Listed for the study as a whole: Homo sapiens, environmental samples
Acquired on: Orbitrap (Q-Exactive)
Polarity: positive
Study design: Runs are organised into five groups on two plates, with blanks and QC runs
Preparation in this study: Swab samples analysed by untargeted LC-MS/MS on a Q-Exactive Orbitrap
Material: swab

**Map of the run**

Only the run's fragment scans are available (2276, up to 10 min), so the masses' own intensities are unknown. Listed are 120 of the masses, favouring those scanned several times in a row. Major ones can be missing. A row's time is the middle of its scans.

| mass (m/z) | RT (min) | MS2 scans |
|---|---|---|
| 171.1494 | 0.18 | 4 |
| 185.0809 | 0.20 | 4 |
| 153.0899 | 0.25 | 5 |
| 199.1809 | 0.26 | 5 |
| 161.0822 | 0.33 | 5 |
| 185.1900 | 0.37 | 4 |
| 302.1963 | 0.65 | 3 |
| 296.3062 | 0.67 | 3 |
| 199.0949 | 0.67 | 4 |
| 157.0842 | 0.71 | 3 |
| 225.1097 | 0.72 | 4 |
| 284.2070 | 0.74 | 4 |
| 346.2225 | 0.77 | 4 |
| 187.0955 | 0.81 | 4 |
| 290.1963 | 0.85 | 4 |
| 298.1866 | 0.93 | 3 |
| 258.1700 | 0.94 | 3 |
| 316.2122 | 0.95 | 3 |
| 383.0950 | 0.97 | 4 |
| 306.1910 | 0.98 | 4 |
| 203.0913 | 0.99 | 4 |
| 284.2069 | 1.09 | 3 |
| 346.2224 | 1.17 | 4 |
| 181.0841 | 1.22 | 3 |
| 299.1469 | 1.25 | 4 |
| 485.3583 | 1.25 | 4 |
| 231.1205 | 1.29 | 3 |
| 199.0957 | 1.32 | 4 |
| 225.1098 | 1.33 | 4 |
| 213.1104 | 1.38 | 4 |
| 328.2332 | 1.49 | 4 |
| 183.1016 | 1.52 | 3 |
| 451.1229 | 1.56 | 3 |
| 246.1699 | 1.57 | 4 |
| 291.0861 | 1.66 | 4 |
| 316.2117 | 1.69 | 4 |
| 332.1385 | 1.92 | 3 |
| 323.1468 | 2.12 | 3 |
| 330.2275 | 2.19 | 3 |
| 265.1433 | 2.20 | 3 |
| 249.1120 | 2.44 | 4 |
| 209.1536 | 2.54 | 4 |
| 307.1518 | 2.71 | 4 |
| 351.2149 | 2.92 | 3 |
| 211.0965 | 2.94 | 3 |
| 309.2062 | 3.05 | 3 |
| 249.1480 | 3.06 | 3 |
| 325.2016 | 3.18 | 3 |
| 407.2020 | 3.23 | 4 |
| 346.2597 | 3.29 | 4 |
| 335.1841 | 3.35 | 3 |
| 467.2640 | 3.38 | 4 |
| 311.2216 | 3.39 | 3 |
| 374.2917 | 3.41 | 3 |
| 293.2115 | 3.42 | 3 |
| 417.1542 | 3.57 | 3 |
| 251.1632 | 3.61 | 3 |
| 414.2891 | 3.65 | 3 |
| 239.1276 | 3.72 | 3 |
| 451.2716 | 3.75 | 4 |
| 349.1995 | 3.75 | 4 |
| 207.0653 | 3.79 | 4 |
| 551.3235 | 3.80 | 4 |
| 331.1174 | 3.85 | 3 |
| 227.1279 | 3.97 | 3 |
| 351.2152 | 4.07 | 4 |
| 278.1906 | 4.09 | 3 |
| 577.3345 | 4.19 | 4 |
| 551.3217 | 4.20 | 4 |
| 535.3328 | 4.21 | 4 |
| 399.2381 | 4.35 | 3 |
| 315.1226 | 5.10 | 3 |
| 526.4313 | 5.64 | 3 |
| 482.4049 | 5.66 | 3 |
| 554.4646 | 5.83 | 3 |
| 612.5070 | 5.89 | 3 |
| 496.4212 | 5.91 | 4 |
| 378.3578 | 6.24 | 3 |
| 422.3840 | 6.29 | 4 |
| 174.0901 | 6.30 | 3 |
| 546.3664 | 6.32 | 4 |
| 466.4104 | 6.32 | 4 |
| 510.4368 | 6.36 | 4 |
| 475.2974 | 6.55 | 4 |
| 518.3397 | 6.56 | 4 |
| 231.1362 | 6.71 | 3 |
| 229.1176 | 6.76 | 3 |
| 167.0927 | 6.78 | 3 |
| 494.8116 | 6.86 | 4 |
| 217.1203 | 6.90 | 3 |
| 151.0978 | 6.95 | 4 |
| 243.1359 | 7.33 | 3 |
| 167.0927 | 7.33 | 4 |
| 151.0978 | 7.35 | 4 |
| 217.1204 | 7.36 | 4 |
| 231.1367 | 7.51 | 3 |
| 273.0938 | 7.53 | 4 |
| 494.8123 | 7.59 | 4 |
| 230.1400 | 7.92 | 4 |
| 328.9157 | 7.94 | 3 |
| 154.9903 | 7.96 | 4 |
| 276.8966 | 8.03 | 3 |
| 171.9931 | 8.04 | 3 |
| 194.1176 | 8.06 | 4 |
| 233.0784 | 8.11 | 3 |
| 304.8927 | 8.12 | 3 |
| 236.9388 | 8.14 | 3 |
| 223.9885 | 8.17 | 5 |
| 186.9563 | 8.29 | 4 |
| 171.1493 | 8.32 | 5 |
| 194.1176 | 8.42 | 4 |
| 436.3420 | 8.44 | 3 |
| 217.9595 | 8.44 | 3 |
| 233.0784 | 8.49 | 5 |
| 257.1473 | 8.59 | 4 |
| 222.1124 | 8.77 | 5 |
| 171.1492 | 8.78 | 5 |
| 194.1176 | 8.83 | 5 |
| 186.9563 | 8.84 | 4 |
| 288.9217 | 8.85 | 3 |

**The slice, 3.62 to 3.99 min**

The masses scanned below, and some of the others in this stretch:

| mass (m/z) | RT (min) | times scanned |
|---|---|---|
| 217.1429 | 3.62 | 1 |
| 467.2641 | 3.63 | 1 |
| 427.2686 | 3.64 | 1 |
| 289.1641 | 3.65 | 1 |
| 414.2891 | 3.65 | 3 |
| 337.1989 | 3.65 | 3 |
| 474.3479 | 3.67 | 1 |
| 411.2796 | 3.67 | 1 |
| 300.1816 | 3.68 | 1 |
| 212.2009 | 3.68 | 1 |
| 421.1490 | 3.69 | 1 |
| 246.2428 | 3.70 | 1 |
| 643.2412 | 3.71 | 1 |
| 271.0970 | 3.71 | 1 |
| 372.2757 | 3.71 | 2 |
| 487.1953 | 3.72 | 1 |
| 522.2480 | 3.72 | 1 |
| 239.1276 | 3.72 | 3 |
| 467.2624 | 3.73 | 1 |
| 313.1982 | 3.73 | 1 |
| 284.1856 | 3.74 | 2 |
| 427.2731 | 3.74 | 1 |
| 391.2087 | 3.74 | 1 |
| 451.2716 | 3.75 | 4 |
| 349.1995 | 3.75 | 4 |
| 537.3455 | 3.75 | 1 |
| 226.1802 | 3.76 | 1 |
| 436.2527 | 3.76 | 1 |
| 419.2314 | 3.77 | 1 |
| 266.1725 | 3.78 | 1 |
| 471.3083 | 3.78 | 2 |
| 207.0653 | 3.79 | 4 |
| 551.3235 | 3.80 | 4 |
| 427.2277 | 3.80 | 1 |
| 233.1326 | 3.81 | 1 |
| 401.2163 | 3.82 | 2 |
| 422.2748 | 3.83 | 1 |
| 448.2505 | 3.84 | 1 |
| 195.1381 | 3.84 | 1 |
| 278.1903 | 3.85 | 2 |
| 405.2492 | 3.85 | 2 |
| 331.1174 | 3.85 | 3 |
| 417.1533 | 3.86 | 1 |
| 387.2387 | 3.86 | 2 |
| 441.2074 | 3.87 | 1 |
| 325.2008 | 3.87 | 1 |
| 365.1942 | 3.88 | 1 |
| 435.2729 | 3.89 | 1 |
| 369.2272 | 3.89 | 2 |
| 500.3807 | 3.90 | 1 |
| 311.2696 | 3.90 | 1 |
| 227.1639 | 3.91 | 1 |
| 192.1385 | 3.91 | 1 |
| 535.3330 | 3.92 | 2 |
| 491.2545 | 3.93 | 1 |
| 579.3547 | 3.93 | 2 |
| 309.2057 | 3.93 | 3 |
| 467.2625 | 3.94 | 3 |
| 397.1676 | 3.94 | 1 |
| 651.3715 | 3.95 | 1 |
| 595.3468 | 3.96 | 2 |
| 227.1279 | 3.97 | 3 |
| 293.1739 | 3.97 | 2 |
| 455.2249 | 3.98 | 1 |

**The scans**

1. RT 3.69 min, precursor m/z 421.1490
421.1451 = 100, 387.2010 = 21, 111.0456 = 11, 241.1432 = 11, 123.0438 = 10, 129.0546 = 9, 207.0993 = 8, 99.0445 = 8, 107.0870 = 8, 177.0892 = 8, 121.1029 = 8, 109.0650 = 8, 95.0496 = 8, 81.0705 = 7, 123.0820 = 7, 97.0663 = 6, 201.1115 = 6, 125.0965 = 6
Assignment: By mass alone: 129.0546 C6H9O3+, 109.0650 C7H9O+, 99.0445 C5H7O2+, 95.0496 C6H7O+, 81.0705 C6H9+.

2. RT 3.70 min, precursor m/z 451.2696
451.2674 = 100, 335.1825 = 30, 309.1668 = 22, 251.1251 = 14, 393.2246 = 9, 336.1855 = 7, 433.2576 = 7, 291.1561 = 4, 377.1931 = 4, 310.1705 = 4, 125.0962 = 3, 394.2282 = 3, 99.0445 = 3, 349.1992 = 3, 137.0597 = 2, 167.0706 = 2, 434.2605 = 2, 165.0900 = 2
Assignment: By mass alone: 99.0445 C5H7O2+.

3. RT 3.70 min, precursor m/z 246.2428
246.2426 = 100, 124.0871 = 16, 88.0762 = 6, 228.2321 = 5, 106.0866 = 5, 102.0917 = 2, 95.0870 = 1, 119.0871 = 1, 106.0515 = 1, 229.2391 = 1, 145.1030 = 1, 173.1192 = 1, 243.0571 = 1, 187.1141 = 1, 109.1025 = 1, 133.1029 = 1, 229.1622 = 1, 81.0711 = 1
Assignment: Ion formula C14H32NO2+; adduct and structure open. (p = 0.97).
Fragment ions:
  228.2321 C14H30NO+ loss of H2O
  246.2426 C14H32NO2+ (precursor)

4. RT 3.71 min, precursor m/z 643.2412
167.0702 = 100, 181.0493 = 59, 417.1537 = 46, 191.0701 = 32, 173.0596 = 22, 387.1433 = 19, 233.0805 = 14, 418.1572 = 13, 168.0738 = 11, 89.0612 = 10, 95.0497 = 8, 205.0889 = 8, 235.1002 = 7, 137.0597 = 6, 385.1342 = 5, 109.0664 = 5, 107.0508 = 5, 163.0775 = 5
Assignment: Ion C33H39O13+, likely [M+H]+ of C33H38O13; structure open. (p = 0.89).
Fragment ions:
  95.0497 C6H7O+
  137.0597 C8H9O2+
  167.0702 C9H11O3+
  173.0596 C11H9O2+
  181.0493 C9H9O4+
  191.0701 C11H11O3+
  233.0805 C13H13O4+
  385.1342 C14H25O12+
  387.1433 C21H23O7+
  417.1537 C22H25O8+

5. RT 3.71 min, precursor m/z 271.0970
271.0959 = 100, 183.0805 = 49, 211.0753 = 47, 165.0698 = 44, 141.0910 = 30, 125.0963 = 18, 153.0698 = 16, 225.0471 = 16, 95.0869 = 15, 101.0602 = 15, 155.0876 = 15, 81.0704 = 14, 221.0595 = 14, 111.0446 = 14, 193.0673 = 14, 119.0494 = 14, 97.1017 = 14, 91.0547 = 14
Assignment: Mass differences fit C2H4O2 to 211.0753. By mass alone: 111.0446 C6H7O2+, 101.0602 C5H9O2+, 91.0547 C7H7+, 81.0704 C6H9+. Often a marker: 91.0547 (benzyl or tropylium); isomers are possible.

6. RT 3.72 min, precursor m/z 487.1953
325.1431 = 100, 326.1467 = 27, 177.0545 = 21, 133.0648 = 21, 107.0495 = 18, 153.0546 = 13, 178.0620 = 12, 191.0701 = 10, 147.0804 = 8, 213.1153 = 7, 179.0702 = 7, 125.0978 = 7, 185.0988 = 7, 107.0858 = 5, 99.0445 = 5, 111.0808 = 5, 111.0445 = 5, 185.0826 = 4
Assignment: Best ion formula, uncertain: C26H31O9+. A better scan would help confirm this. (p = 0.73).
Fragment ions:
  99.0445 C5H7O2+
  107.0495 C7H7O+
  107.0858 C8H11+
  111.0445 C6H7O2+
  111.0808 C7H11O+
  133.0648 C9H9O+
  147.0804 C10H11O+
  153.0546 C8H9O3+
  177.0545 C10H9O3+
  178.0620 C10H10O3+•
  179.0702 C10H11O3+
  191.0701 C11H11O3+
  325.1431 C20H21O4+

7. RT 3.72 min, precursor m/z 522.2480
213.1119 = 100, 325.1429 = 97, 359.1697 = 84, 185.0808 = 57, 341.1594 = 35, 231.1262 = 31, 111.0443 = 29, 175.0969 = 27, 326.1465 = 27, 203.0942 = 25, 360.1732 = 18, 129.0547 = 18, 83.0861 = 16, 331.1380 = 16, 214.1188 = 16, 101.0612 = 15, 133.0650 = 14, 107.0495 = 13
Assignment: By mass alone: 129.0547 C6H9O3+, 111.0443 C6H7O2+, 107.0495 C7H7O+, 83.0861 C6H11+.

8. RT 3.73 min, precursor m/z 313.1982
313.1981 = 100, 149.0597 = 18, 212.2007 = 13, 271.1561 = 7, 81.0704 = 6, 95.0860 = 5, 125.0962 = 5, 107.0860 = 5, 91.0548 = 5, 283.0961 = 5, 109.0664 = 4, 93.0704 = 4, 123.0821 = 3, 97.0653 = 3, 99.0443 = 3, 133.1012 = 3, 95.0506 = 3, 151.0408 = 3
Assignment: Best ion formula, uncertain: C15H30NaO5+. Another ion of the same compound would help confirm this.

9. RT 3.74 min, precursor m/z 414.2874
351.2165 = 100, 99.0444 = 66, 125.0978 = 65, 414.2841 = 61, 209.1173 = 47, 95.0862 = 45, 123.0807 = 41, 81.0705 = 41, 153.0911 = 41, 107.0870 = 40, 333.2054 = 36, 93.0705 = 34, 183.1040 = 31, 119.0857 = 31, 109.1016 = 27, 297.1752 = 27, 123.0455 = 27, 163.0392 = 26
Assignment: By mass alone: 119.0857 C9H11+, 109.1016 C8H13+, 99.0444 C5H7O2+, 95.0862 C7H11+, 93.0705 C7H9+, 81.0705 C6H9+.

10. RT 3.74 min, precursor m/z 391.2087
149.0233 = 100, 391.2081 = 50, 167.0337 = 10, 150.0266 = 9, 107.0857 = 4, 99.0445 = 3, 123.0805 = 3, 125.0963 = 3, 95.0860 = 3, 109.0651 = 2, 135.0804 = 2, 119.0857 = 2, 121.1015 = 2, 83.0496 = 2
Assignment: Candidate ion formulas, none certain: C20H32NaO6+, score 0.09.

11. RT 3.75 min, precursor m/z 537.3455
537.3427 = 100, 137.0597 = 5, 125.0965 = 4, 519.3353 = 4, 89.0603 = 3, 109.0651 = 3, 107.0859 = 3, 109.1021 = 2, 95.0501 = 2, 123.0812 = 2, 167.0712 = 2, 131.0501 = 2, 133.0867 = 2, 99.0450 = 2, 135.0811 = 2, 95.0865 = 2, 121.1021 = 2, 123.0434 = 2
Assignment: Mass differences fit H2O to 519.3353. By mass alone: 167.0712 C9H11O3+, 135.0811 C9H11O+, 133.0867 C6H13O3+, 121.1021 C9H13+, 109.0651 C7H9O+, 107.0859 C8H11+, 89.0603 C4H9O2+. Often a marker: 133.0867 (polyethylene glycol unit), 89.0603 (polyethylene glycol unit); isomers are possible.

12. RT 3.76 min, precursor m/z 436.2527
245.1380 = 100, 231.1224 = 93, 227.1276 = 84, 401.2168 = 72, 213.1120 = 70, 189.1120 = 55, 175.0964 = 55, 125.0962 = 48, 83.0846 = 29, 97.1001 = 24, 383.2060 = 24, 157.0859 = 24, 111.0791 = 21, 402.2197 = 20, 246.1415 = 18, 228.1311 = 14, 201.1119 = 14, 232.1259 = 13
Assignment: Best ion formula, uncertain: C20H38NO9+.
Fragment ions:
  157.0859 C8H13O3+
  175.0964 C8H15O4+
  189.1120 C9H17O4+
  201.1119 C10H17O4+
  213.1120 C11H17O4+
  227.1276 C12H19O4+
  231.1224 C11H19O5+
  245.1380 C12H21O5+
  383.2060 C20H31O7+ loss of 2 H2O + NH3
  401.2168 C20H33O8+ loss of H2O + NH3

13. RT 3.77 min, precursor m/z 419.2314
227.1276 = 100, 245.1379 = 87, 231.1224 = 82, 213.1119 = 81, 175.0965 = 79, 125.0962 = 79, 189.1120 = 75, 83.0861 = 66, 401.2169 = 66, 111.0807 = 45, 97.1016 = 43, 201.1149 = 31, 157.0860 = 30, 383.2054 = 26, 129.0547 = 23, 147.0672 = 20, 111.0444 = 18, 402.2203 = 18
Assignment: By mass alone: 157.0860 C8H13O3+, 129.0547 C6H9O3+, 111.0807 C7H11O+, 111.0444 C6H7O2+, 97.1016 C7H13+, 83.0861 C6H11+.

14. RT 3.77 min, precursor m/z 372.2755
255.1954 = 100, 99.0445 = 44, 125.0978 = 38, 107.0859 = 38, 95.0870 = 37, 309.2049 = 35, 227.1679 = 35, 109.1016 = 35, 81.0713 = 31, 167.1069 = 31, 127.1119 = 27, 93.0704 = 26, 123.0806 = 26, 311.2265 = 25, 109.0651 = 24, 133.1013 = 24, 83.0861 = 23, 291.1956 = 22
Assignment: Best ion formula, uncertain: C20H38NO5+. A better scan would help confirm this.

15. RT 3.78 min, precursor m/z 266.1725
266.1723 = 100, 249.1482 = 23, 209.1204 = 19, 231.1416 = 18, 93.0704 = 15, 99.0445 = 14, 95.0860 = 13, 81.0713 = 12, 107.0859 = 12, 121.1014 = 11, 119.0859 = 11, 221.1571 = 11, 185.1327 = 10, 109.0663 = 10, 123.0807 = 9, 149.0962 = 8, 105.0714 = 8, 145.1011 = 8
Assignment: Ion formula C13H25NNaO3+; adduct and structure open. Another ion of the same compound would help confirm this.

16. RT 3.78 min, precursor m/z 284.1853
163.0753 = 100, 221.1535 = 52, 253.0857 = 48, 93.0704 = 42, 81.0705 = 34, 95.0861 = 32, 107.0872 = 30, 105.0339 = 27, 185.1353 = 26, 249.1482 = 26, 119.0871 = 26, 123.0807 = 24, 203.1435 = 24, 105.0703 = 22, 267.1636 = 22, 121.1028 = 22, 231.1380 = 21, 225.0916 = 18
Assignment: Ion C15H26NO4+, likely [M+NH4]+ of C15H22O4; structure open.

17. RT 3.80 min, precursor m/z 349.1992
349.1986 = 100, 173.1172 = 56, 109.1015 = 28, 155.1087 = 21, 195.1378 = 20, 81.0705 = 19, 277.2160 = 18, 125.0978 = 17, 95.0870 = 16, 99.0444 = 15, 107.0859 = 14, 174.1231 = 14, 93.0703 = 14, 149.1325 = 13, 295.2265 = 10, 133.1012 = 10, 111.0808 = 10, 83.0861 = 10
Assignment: Best ion formula, uncertain: C18H30NaO5+. (p = 0.67).
Fragment ions:
  81.0705 C6H9+
  83.0861 C6H11+
  93.0703 C7H9+
  99.0444 C5H7O2+
  107.0859 C8H11+
  109.1015 C8H13+
  111.0808 C7H11O+
  133.1012 C10H13+
  149.1325 C11H17+
  173.1172 C9H17O3+
  195.1378 C12H19O2+
  349.1986 C18H30NaO5+ (precursor)

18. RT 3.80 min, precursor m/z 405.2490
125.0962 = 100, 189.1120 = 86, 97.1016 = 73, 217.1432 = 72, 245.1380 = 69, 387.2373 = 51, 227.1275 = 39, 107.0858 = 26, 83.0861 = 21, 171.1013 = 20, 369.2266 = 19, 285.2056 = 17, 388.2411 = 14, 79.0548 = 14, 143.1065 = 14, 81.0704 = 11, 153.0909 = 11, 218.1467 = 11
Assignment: Best ion formula, uncertain: C20H37O8+.
Fragment ions:
  79.0548 C6H7+
  81.0704 C6H9+
  83.0861 C6H11+
  97.1016 C7H13+
  107.0858 C8H11+
  143.1065 C8H15O2+
  153.0909 C9H13O2+
  171.1013 C9H15O3+
  189.1120 C9H17O4+
  217.1432 C11H21O4+
  227.1275 C12H19O4+
  245.1380 C12H21O5+
  285.2056 C16H29O4+
  369.2266 C20H33O6+ loss of 2 H2O
  387.2373 C20H35O7+ loss of H2O

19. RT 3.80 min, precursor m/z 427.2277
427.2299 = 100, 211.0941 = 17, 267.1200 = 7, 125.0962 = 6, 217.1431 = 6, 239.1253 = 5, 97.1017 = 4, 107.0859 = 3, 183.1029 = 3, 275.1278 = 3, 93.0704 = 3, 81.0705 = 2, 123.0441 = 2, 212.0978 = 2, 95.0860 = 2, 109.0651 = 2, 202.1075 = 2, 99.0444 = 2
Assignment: By mass alone: 123.0441 C7H7O2+, 109.0651 C7H9O+, 107.0859 C8H11+, 99.0444 C5H7O2+, 97.1017 C7H13+, 95.0860 C7H11+, 93.0704 C7H9+, 81.0705 C6H9+.

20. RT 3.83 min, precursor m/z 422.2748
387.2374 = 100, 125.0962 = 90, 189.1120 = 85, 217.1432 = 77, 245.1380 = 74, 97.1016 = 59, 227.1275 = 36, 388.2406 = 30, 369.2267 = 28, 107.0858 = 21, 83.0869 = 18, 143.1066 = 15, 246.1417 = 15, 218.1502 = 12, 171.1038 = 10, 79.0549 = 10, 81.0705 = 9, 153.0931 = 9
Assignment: Best ion formula, uncertain: C20H40NO8+.
Fragment ions:
  79.0549 C6H7+
  81.0705 C6H9+
  97.1016 C7H13+
  107.0858 C8H11+
  143.1066 C8H15O2+
  171.1038 C12H13N+•
  189.1120 C9H17O4+
  217.1432 C11H21O4+
  227.1275 C12H19O4+
  245.1380 C12H21O5+
  369.2267 C20H33O6+ loss of 2 H2O + NH3
  387.2374 C20H35O7+ loss of H2O + NH3

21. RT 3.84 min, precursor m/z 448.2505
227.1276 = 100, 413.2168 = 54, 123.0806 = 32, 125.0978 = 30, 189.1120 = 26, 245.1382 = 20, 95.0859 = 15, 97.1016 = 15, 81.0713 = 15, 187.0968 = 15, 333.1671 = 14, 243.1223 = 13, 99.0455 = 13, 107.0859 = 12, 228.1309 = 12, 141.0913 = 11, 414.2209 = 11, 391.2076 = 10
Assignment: By mass alone: 141.0913 C8H13O2+, 107.0859 C8H11+, 97.1016 C7H13+, 95.0859 C7H11+.

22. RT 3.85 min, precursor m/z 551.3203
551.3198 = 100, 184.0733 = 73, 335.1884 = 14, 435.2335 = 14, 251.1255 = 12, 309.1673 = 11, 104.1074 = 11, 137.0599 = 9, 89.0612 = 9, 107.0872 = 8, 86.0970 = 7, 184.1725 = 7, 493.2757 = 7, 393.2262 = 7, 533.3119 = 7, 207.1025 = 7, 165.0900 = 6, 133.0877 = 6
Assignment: By mass alone: 104.1074 C5H14NO+, 86.0970 C5H12N+.

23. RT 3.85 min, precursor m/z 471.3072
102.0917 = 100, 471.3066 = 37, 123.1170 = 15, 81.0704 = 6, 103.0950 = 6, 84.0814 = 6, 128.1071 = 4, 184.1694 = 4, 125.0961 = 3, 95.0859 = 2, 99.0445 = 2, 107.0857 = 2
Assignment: Best ion formula, uncertain: C24H43N2O7+. A better scan would help confirm this. (p = 0.78).
Fragment ions:
  81.0704 C6H9+
  84.0814 C5H10N+
  102.0917 C5H12NO+
  123.1170 C9H15+
  128.1071 C7H14NO+
  471.3066 C24H43N2O7+ (precursor)

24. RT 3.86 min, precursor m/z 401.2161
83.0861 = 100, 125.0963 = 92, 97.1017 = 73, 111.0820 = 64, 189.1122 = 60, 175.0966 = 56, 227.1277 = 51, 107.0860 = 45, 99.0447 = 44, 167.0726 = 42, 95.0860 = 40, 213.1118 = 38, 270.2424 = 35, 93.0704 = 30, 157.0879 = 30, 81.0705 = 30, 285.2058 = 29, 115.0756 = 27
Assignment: Tentatively (AA-BD)2 cylic, O=C1CCCCC(=O)OCCCCOC(=O)CCCCC(=O)OCCCCO1 or a related isomer (C20H32O8, [M+H]+). A better scan would help confirm this. (p = 0.54).
Fragment ions:
  81.0705 C6H9+
  83.0861 C6H11+
  93.0704 C7H9+
  95.0860 C7H11+
  97.1017 C7H13+
  99.0447 C5H7O2+
  107.0860 C8H11+
  115.0756 C6H11O2+
  175.0966 C8H15O4+
  189.1122 C9H17O4+
  213.1118 C11H17O4+
  227.1277 C12H19O4+
  285.2058 C16H29O4+
Chance of each structure:
  0.40 (AA-BD)2 cylic, O=C1CCCCC(=O)OCCCCOC(=O)CCCCC(=O)OCCCCO1 as [M+H]+
  0.03 (AA-BD)2 linear, O=C(O)CCCCC(=O)OCCCCOC(=O)CCCCC(=O)OCCCCO as [M+H-H2O]+
  0.57 other

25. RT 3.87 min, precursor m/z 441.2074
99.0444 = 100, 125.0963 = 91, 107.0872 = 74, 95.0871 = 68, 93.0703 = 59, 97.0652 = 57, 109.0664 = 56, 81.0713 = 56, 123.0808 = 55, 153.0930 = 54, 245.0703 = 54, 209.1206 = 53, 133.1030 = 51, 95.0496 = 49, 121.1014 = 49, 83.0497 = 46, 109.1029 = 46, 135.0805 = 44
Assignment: Best ion formula, uncertain: C20H34NaO9+. Another ion of the same compound would help confirm this.

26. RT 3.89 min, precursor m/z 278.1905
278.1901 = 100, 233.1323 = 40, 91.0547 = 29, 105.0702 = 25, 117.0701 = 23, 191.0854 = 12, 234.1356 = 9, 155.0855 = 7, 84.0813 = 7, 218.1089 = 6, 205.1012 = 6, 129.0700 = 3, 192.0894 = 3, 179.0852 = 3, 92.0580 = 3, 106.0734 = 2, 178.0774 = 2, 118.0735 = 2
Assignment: Ion formula C20H24N+; adduct and structure open. (p = 1.00). Likely class: Dibenzocycloheptenes.
Fragment ions:
  84.0813 C5H10N+
  91.0547 C7H7+
  105.0702 C8H9+
  117.0701 C9H9+
  129.0700 C10H9+
  155.0855 C12H11+
  179.0852 C14H11+ loss of C6H13N
  191.0854 C15H11+ loss of C5H13N
  205.1012 C16H13+ loss of C4H11N
  218.1089 C17H14+•
  233.1323 C18H17+ loss of C2H7N
  278.1901 C20H24N+ (precursor)

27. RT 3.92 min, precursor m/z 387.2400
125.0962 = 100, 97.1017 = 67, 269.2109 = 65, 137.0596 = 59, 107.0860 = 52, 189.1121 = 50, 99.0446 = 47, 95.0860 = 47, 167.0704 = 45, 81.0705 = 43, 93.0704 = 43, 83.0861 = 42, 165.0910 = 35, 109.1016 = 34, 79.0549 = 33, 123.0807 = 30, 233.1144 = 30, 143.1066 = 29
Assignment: Ion C20H35O7+, likely [M+H]+ of C20H34O7; structure open. (p = 0.92).
Fragment ions:
  79.0549 C6H7+
  81.0705 C6H9+
  83.0861 C6H11+
  93.0704 C7H9+
  95.0860 C7H11+
  97.1017 C7H13+
  99.0446 C5H7O2+
  107.0860 C8H11+
  109.1016 C8H13+
  137.0596 C8H9O2+
  143.1066 C8H15O2+
  165.0910 C10H13O2+
  167.0704 C9H11O3+
  189.1121 C9H17O4+
  269.2109 C16H29O3+

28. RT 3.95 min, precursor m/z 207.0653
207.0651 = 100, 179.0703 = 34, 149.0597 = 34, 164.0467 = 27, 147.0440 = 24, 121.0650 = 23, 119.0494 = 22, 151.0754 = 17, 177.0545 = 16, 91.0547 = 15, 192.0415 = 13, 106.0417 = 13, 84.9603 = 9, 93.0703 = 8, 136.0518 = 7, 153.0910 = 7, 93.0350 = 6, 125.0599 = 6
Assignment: Ion formula C11H11O4+; adduct and structure open. (p = 1.00).
Fragment ions:
  91.0547 C7H7+
  93.0703 C7H9+
  106.0417 C7H6O+•
  119.0494 C8H7O+ loss of C3H4O3
  121.0650 C8H9O+ loss of C3H2O3
  125.0599 C7H9O2+ loss of C4H2O2
  136.0518 C8H8O2+•
  147.0440 C9H7O2+ loss of C2H4O2
  149.0597 C9H9O2+ loss of C2H2O2
  151.0754 C9H11O2+ loss of C2O2
  164.0467 C9H8O3+•
  177.0545 C10H9O3+ loss of CH2O
  179.0703 C10H11O3+ loss of CO
  192.0415 C10H8O4+•
  207.0651 C11H11O4+ (precursor)

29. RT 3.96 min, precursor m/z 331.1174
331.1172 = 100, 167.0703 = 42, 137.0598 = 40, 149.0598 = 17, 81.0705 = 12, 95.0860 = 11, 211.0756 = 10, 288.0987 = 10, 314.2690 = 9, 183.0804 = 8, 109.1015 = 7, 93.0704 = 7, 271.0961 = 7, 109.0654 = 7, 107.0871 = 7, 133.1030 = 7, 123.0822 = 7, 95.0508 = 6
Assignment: Ion C18H19O6+, likely [M+H]+ of C18H18O6; structure open. (p = 0.79).
Fragment ions:
  81.0705 C6H9+
  93.0704 C7H9+
  95.0860 C7H11+
  109.0654 C7H9O+
  109.1015 C8H13+
  137.0598 C8H9O2+
  149.0598 C9H9O2+
  167.0703 C9H11O3+
  183.0804 C13H11O+
  211.0756 C14H11O2+
  271.0961 C16H15O4+ loss of C2H4O2
  288.0987 C16H16O5+•
  331.1172 C18H19O6+ (precursor)

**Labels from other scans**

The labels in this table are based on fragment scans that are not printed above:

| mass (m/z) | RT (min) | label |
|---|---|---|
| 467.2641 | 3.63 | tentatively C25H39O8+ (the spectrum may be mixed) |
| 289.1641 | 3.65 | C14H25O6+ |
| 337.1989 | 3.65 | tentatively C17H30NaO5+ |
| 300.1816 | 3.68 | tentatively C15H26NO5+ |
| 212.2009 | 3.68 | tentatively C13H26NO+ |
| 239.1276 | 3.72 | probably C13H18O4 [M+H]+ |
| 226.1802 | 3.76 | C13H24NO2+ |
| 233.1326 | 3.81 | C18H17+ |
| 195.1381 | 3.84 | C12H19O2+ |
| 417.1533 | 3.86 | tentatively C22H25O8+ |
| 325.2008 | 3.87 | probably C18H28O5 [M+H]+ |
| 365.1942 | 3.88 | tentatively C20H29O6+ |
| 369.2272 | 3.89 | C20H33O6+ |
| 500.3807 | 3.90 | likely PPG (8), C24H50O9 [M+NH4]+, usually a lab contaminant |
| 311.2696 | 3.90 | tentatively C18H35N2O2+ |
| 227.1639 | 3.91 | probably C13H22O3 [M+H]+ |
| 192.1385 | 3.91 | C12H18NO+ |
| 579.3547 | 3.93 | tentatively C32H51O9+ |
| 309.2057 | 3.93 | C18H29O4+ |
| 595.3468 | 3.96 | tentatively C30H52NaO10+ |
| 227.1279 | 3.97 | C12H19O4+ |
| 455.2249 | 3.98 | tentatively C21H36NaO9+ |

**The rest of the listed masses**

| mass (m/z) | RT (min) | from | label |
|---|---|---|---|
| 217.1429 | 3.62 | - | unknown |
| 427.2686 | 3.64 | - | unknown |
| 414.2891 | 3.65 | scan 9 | unknown |
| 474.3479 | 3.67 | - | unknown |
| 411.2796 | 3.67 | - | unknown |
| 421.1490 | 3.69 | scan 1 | unknown |
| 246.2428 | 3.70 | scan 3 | C14H32NO2+ |
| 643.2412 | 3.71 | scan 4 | probably C33H38O13 [M+H]+ |
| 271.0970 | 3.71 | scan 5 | unknown |
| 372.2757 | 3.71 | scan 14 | tentatively C20H38NO5+ |
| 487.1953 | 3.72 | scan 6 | tentatively C26H31O9+ |
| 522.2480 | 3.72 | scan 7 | unknown |
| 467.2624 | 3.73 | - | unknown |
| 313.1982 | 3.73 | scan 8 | tentatively C15H30NaO5+ |
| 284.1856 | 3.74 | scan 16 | probably C15H22O4 [M+NH4]+ |
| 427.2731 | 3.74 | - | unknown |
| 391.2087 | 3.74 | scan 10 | unknown |
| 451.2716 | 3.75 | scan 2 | unknown |
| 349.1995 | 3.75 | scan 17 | tentatively C18H30NaO5+ |
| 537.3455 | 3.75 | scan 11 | unknown |
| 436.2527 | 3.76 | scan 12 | tentatively C20H38NO9+ |
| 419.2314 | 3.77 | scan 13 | unknown |
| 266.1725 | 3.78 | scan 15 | probably C13H25NNaO3+ |
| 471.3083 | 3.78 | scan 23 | tentatively C24H43N2O7+ |
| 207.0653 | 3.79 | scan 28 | C11H11O4+ |
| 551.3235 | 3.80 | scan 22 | unknown |
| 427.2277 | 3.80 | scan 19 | unknown |
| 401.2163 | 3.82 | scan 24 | tentatively (AA-BD)2 cylic or an isomer, C20H32O8 [M+H]+, usually a lab contaminant |
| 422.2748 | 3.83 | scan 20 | tentatively C20H40NO8+ |
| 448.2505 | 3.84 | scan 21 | unknown |
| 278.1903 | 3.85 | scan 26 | C20H24N+ |
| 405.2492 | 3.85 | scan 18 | tentatively C20H37O8+ |
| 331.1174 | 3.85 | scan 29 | probably C18H18O6 [M+H]+ |
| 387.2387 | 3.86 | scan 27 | probably C20H34O7 [M+H]+ |
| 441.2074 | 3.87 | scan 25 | tentatively C20H34NaO9+ |
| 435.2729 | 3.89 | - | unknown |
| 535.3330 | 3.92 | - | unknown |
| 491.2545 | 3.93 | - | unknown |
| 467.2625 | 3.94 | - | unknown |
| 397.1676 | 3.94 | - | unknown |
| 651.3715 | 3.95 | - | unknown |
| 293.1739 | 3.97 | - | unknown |